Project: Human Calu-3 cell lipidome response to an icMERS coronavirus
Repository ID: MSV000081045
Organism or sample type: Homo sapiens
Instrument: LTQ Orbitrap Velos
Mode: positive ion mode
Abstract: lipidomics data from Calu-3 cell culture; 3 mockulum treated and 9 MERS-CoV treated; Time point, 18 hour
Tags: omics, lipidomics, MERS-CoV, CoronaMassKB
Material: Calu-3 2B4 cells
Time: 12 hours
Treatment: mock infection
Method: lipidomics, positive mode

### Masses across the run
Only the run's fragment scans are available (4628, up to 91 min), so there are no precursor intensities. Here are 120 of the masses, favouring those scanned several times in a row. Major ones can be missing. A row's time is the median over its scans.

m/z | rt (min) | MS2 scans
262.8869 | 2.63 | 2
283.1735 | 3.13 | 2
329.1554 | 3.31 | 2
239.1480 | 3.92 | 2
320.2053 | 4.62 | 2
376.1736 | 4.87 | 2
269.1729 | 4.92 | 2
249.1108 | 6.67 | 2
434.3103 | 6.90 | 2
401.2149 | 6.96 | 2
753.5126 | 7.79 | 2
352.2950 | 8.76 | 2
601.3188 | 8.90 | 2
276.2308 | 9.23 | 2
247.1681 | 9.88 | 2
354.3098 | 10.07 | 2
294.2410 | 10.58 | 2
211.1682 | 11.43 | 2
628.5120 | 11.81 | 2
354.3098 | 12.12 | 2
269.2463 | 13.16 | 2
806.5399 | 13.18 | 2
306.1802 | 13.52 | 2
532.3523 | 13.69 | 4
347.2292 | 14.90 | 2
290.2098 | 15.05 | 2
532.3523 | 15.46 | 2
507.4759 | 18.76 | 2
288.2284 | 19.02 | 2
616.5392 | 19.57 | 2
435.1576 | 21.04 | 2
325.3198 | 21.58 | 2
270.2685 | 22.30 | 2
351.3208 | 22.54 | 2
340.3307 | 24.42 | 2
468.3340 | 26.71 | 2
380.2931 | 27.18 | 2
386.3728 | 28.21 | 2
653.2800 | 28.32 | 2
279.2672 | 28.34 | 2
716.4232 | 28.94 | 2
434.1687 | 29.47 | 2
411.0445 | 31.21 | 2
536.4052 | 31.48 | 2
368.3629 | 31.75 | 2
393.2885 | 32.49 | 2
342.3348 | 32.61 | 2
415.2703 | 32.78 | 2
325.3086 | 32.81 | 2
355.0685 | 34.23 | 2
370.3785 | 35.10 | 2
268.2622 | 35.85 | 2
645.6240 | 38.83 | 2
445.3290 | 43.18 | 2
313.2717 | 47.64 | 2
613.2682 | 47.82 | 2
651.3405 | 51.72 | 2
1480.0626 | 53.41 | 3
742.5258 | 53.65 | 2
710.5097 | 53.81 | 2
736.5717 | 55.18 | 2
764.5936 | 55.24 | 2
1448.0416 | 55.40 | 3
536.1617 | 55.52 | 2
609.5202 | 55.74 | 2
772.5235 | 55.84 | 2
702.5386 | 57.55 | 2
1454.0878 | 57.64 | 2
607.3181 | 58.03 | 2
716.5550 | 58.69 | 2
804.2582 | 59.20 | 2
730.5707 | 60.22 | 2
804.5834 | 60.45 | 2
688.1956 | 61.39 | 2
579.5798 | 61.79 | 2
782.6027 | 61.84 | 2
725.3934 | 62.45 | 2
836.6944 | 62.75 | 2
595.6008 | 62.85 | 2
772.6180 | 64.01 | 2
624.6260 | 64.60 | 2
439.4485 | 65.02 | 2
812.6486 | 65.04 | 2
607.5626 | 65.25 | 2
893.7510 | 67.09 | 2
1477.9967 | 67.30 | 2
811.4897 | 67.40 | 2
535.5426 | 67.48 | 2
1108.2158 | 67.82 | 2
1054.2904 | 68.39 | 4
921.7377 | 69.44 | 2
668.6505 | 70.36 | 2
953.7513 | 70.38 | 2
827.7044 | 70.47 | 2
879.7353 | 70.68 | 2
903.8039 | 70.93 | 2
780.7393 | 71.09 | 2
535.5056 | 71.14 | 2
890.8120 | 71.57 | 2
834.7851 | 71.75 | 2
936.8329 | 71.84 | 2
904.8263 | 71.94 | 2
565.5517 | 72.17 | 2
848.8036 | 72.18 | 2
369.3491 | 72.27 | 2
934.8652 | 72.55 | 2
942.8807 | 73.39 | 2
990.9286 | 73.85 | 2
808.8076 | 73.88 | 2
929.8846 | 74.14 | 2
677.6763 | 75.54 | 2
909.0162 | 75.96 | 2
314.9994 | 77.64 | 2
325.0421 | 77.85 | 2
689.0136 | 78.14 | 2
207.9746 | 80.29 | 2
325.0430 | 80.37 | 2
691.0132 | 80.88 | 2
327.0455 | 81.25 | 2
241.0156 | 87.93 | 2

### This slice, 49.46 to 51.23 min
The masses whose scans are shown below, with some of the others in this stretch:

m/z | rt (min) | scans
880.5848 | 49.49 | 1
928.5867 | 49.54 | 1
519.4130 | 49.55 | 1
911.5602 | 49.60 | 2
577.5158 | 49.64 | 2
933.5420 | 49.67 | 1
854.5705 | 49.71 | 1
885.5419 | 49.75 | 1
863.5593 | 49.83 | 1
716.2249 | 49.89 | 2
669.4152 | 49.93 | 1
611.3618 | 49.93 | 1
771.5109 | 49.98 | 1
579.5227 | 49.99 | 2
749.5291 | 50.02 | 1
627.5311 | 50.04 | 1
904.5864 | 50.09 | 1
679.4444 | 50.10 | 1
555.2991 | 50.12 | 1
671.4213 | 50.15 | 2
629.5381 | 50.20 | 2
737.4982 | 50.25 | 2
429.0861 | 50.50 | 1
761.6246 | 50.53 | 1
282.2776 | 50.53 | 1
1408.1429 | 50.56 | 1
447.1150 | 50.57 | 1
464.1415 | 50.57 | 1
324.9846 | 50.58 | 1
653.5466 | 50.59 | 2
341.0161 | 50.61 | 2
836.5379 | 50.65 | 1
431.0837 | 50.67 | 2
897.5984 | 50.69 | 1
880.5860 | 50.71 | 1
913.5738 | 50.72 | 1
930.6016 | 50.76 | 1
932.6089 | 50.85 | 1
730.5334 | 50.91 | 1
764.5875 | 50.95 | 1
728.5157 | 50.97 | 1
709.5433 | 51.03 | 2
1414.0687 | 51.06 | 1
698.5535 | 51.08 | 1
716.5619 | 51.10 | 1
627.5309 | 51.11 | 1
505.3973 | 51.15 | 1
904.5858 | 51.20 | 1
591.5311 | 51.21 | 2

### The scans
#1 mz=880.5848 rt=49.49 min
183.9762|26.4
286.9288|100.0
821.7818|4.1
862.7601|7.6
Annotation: Best ion formula, uncertain: C45H87NO13P+. Another ion of the same compound would help confirm this.

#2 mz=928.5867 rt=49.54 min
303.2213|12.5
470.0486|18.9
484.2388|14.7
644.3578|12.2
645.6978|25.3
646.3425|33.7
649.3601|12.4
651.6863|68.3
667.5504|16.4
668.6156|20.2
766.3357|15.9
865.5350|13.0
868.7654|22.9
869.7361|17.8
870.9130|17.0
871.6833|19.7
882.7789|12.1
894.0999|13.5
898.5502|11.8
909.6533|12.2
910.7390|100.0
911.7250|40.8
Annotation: Best ion formula, uncertain: C49H87NO13P+.

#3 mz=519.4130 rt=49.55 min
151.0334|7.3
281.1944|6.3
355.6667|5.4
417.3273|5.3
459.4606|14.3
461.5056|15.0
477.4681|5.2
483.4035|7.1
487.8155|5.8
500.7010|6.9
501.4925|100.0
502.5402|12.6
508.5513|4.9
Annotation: Best ion formula, uncertain: C31H55N2O4+. This scan alone may not settle the call.

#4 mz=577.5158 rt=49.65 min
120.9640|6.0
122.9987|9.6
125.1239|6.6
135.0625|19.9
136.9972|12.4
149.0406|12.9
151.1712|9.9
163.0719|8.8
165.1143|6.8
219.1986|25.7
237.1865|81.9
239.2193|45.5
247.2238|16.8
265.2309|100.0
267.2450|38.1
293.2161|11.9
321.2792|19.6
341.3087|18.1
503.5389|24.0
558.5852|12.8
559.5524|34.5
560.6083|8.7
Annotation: Ion formula C37H69O4+; adduct and structure open. This scan alone may not settle the call.

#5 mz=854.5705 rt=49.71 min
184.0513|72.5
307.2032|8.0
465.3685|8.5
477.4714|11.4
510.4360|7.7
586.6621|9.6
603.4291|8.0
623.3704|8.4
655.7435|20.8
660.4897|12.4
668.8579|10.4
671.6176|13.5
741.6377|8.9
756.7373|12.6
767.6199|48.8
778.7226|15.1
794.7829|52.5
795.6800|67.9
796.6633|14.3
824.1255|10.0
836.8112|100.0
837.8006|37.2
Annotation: Best ion formula, uncertain: C43H85NO13P+. Much of the strong signal is not assigned to this ion.

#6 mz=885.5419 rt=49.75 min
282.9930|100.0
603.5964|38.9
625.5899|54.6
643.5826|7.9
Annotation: Best ion formula, uncertain: C45H83NaO13P+. This scan alone may not settle the call.

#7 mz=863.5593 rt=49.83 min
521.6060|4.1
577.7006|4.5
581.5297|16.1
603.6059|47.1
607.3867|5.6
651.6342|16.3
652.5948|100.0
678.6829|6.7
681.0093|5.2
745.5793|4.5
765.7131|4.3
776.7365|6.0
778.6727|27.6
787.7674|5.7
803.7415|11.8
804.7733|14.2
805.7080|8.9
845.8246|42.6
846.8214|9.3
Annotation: Best ion formula, uncertain: C45H84O13P+. Another ion of the same compound would help confirm this.

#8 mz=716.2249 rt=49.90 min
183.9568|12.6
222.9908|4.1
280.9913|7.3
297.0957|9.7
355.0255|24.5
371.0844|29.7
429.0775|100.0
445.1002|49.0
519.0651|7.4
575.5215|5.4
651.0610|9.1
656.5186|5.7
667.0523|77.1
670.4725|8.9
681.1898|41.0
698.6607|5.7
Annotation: Reads as siloxane background ion. This scan alone may not settle the call. (p = 0.93)

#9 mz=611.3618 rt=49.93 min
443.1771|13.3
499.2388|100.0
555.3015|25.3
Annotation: Best ion formula, uncertain: C40H52O3P+. (p = 0.66). Class: Benzene and substituted derivatives.
Candidates for C40H51O3P [M+H]+, with the chance of each: CC(C)(C)c1ccc(OP(Oc2ccc(-c3ccccc3)cc2)Oc2ccc(C(C)(C)C)cc2C(C)(C)C)c(C(C)(C)C)c1 (in silico) (0.10) | none of these (0.90)
Peaks: 555.3015 C36H44O3P+ (C4H8 lost) | 499.2388 C32H36O3P+ (C8H16 lost) | 443.1771 C28H28O3P+ (C12H24 lost)

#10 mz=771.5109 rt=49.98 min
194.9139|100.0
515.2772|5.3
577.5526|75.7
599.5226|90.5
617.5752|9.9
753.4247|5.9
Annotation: Best ion formula, uncertain: C40H77NaO10P+. Another ion of the same compound would help confirm this. (p = 0.68).
Peaks: 599.5226 C36H71O6+ (C4H6NaO4P lost)

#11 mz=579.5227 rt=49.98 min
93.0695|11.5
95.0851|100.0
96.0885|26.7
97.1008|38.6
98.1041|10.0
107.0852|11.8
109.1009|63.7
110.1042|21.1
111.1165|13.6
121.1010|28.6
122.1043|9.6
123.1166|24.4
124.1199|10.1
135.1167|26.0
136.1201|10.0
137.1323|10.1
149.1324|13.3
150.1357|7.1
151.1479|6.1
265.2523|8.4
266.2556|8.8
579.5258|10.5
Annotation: Fragments with one fitting formula: 151.1479 C11H19+, 149.1324 C11H17+, 137.1323 C10H17+, 135.1167 C10H15+, 123.1166 C9H15+, 121.1010 C9H13+, 111.1165 C8H15+, 109.1009 C8H13+, 107.0852 C8H11+, 97.1008 C7H13+, 95.0851 C7H11+, 93.0695 C7H9+. Tentative formulas, best first: C39H67N2O+, score 0.10. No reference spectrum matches.

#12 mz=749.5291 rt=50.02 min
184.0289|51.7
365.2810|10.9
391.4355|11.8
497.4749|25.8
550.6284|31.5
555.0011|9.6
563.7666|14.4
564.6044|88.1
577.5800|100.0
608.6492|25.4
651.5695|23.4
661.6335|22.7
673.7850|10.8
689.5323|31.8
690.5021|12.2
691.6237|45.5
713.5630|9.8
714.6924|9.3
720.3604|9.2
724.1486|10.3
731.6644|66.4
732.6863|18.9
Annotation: Best ion formula, uncertain: C40H78O10P+. Another ion of the same compound would help confirm this.

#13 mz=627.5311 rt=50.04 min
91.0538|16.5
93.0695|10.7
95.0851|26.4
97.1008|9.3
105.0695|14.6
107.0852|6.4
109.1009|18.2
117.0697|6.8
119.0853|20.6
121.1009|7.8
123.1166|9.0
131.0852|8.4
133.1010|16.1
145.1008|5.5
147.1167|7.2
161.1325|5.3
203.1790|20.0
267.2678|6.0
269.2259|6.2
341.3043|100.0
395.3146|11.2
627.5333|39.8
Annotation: Best ion formula, uncertain: C41H71O4+.
Peaks: 627.5333 precursor | 395.3146 C24H43O4+ | 341.3043 C21H41O3+ | 269.2259 C20H29+ | 267.2678 C18H35O+ | 203.1790 C15H23+ | 161.1325 C12H17+ | 147.1167 C11H15+ | 145.1008 C11H13+ | 133.1010 C10H13+ | 131.0852 C10H11+ | 123.1166 C9H15+ | 121.1009 C9H13+ | 119.0853 C9H11+ | 117.0697 C9H9+ | 109.1009 C8H13+ | 107.0852 C8H11+ | 105.0695 C8H9+ | 97.1008 C7H13+ | 95.0851 C7H11+ | 93.0695 C7H9+ | 91.0538 C7H7+

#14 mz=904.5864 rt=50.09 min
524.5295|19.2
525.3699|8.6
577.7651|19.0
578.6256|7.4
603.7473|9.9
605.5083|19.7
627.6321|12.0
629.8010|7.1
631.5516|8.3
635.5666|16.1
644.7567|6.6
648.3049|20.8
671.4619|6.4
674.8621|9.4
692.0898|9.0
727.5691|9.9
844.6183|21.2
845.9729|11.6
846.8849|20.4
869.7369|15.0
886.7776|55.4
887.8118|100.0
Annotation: Best ion formula, uncertain: C47H87NO13P+. Much of the strong signal is not assigned to this ion.

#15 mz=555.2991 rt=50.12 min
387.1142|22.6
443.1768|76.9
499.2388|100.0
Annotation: C36H44O3P+; most likely C36H43O3P as [M+H]+. No structure assigned. (p = 0.86). Class: Benzene and substituted derivatives.
Peaks: 499.2388 C32H36O3P+ (C4H8 lost) | 443.1768 C28H28O3P+ (C8H16 lost) | 387.1142 C24H20O3P+ (C12H24 lost)

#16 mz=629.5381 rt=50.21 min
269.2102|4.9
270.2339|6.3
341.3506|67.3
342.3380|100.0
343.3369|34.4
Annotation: Best ion formula, uncertain: C41H71O4+. The selected precursor is its M+2 isotope peak.

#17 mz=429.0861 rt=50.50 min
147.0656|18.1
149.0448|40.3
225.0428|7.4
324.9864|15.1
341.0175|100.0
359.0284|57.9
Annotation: Reads as siloxane background ion. (p = 0.95)

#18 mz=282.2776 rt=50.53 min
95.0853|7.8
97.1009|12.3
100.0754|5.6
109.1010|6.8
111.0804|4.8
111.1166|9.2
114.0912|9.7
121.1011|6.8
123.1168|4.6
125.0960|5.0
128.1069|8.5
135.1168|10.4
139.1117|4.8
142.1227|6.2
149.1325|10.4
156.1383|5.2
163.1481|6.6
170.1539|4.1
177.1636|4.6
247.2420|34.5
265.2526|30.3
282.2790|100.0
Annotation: Tentatively the lipid FA 18:1 amide (C18H35NO, [M+H]+). (p = 0.61).
Peaks: 282.2790 precursor | 265.2526 C18H33O+ (NH3 lost) | 247.2420 C18H31+ (H2O + NH3 lost) | 170.1539 C10H20NO+ (C8H16 lost) | 156.1383 C9H18NO+ (C9H18 lost) | 149.1325 C11H17+ | 142.1227 C8H16NO+ (C10H20 lost) | 139.1117 C9H15O+ (C9H21N lost) | 135.1168 C10H15+ | 128.1069 C7H14NO+ (C11H22 lost) | 125.0960 C8H13O+ (C10H23N lost) | 123.1168 C9H15+ (C9H21NO lost) | 121.1011 C9H13+ | 114.0912 C6H12NO+ (C12H24 lost) | 111.1166 C8H15+ (C10H21NO lost) | 111.0804 C7H11O+ (C11H25N lost) | 109.1010 C8H13+ (C10H23NO lost) | 100.0754 C5H10NO+ (C13H26 lost) | 97.1009 C7H13+ (C11H23NO lost) | 95.0853 C7H11+ (C11H25NO lost)

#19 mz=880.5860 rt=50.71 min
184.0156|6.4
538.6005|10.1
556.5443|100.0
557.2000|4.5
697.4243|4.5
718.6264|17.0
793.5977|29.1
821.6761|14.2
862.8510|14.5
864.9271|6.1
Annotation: Best ion formula, uncertain: C45H87NO13P+. (p = 0.68).
Peaks: 793.5977 C43H86O10P+ (C2HNO3 lost) | 556.5443 C38H70NO+ | 184.0156 C7H7NO3P+

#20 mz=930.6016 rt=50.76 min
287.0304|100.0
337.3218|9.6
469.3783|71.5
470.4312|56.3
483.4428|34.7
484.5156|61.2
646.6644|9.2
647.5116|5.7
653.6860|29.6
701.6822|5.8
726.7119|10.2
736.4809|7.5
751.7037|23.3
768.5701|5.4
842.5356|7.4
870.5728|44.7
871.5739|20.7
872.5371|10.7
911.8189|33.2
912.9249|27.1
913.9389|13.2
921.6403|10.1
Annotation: Best ion formula, uncertain: C49H89NO13P+.

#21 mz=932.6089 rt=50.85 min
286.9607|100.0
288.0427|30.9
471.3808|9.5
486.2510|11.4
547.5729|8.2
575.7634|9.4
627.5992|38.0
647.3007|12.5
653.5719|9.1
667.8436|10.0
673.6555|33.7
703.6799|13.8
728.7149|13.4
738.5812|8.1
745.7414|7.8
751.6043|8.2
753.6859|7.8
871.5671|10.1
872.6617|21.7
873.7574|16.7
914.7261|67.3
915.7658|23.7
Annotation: Best ion formula, uncertain: C49H89NO13P+. The selected precursor is its M+2 isotope peak. (p = 0.65)

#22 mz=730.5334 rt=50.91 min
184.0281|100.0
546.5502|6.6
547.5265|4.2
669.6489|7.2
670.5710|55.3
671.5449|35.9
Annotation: Best ion formula, uncertain: C40H77NO8P+. (p = 0.87). Class: Glycerophospholipids.
Peaks: 184.0281 C8H9O3P+•

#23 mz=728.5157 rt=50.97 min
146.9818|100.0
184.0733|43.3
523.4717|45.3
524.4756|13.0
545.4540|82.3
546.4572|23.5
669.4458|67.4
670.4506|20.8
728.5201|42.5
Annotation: C38H76NNaO8P+; most likely C38H76NO8P as [M+Na]+. No structure assigned. (p = 0.88). Class: Glycerophospholipids.
Peaks: 728.5201 precursor | 669.4458 C35H67NaO8P+ (C3H9N lost) | 523.4717 C33H63O4+ | 146.9818 C2H5NaO4P+

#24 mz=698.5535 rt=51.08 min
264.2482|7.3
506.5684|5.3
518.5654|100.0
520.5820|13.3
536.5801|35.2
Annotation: C40H76NO8+; most likely C40H75NO8 as [M+H]+. No structure assigned. This scan alone may not settle the call. (p = 0.90).
Peaks: 520.5820 C36H74N+ (C4H2O8 lost) | 518.5654 C36H72N+ (C4H4O8 lost)

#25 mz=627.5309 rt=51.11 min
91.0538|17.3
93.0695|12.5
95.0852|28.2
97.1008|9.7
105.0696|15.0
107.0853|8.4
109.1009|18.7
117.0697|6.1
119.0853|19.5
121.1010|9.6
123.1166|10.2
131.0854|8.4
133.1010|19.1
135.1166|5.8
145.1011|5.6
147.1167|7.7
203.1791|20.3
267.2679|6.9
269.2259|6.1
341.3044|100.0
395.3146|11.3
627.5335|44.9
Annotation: Best ion formula, uncertain: C41H71O4+.
Peaks: 627.5335 precursor | 395.3146 C24H43O4+ | 341.3044 C21H41O3+ | 269.2259 C20H29+ | 267.2679 C18H35O+ | 203.1791 C15H23+ | 147.1167 C11H15+ | 145.1011 C11H13+ | 135.1166 C10H15+ | 133.1010 C10H13+ | 131.0854 C10H11+ | 123.1166 C9H15+ | 121.1010 C9H13+ | 119.0853 C9H11+ | 117.0697 C9H9+ | 109.1009 C8H13+ | 107.0853 C8H11+ | 105.0696 C8H9+ | 97.1008 C7H13+ | 95.0852 C7H11+ | 93.0695 C7H9+ | 91.0538 C7H7+

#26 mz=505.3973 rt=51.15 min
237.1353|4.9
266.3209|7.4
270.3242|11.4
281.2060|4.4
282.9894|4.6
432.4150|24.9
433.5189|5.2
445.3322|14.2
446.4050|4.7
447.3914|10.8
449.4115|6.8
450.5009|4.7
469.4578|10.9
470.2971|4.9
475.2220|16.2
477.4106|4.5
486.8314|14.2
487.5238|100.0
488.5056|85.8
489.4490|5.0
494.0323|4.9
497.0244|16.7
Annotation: Ion formula C30H53N2O4+; adduct and structure open. This scan alone may not settle the call. Much of the strong signal is not assigned to this ion.

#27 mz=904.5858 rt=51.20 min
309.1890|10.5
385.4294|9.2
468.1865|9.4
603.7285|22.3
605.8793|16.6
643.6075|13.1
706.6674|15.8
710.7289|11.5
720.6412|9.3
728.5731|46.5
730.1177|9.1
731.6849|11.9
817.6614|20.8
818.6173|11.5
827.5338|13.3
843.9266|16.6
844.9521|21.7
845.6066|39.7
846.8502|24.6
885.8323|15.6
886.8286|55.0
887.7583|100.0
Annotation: Best ion formula, uncertain: C47H87NO13P+. Much of the strong signal is not assigned to this ion.

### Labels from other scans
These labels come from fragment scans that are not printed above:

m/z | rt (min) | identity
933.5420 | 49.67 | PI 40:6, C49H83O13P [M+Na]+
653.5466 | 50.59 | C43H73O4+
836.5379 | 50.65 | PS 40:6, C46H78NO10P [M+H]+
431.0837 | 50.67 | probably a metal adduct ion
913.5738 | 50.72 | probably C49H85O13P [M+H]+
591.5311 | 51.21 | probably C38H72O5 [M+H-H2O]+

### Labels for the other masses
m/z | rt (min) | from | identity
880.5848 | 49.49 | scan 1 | tentatively C45H87NO13P+
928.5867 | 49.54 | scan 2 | tentatively C49H87NO13P+
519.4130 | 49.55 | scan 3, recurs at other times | tentatively C31H55N2O4+ (perhaps background, or a peak's tail)
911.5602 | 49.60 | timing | probably [M+H]+ of the molecule that gives 933.5420 (PI 40:6)
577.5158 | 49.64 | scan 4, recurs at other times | probably C37H69O4+ (perhaps background, or a peak's tail)
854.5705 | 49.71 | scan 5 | tentatively C43H85NO13P+ (the spectrum may be mixed)
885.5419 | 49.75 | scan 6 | tentatively C45H83NaO13P+
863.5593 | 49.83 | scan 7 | tentatively C45H84O13P+
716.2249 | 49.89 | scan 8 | probably a siloxane background ion
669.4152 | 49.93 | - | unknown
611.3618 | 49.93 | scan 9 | tentatively C40H52O3P+
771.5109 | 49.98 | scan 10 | tentatively C40H77NaO10P+
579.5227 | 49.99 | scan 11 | unknown
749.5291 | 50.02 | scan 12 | tentatively C40H78O10P+
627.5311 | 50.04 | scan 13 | tentatively C41H71O4+
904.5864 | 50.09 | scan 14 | tentatively C47H87NO13P+ (the spectrum may be mixed)
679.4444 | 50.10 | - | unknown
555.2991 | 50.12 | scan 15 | probably C36H43O3P [M+H]+
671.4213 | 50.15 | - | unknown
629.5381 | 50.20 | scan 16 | perhaps an isotope peak of C41H71O4+
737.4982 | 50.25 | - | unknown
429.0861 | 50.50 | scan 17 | probably a siloxane background ion
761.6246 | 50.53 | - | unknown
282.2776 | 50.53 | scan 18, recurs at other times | tentatively FA 18:1 amide, C18H35NO [M+H]+, usually a lab contaminant (perhaps background, or a peak's tail)
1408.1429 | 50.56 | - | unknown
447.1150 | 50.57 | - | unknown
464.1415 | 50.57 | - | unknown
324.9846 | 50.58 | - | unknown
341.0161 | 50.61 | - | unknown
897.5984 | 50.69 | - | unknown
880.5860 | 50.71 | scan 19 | tentatively C45H87NO13P+
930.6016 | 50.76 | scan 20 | tentatively C49H89NO13P+
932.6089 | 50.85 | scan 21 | perhaps an isotope peak of C49H89NO13P+
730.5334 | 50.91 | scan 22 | tentatively C40H77NO8P+
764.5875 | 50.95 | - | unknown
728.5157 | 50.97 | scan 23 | probably C38H76NO8P [M+Na]+
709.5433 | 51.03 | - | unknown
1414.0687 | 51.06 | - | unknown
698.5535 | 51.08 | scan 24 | probably C40H75NO8 [M+H]+
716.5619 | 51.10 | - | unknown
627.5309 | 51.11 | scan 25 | tentatively C41H71O4+
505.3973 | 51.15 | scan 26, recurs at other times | probably C30H53N2O4+ (the spectrum may be mixed) (perhaps background, or a peak's tail)
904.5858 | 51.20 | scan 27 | tentatively C47H87NO13P+ (the spectrum may be mixed)

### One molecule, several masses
- At 49.67 min, 2 masses probably come from one molecule, PI 40:6 (C49H83O13P): 933.5420 [M+Na]+ and 911.5602 [M+H]+.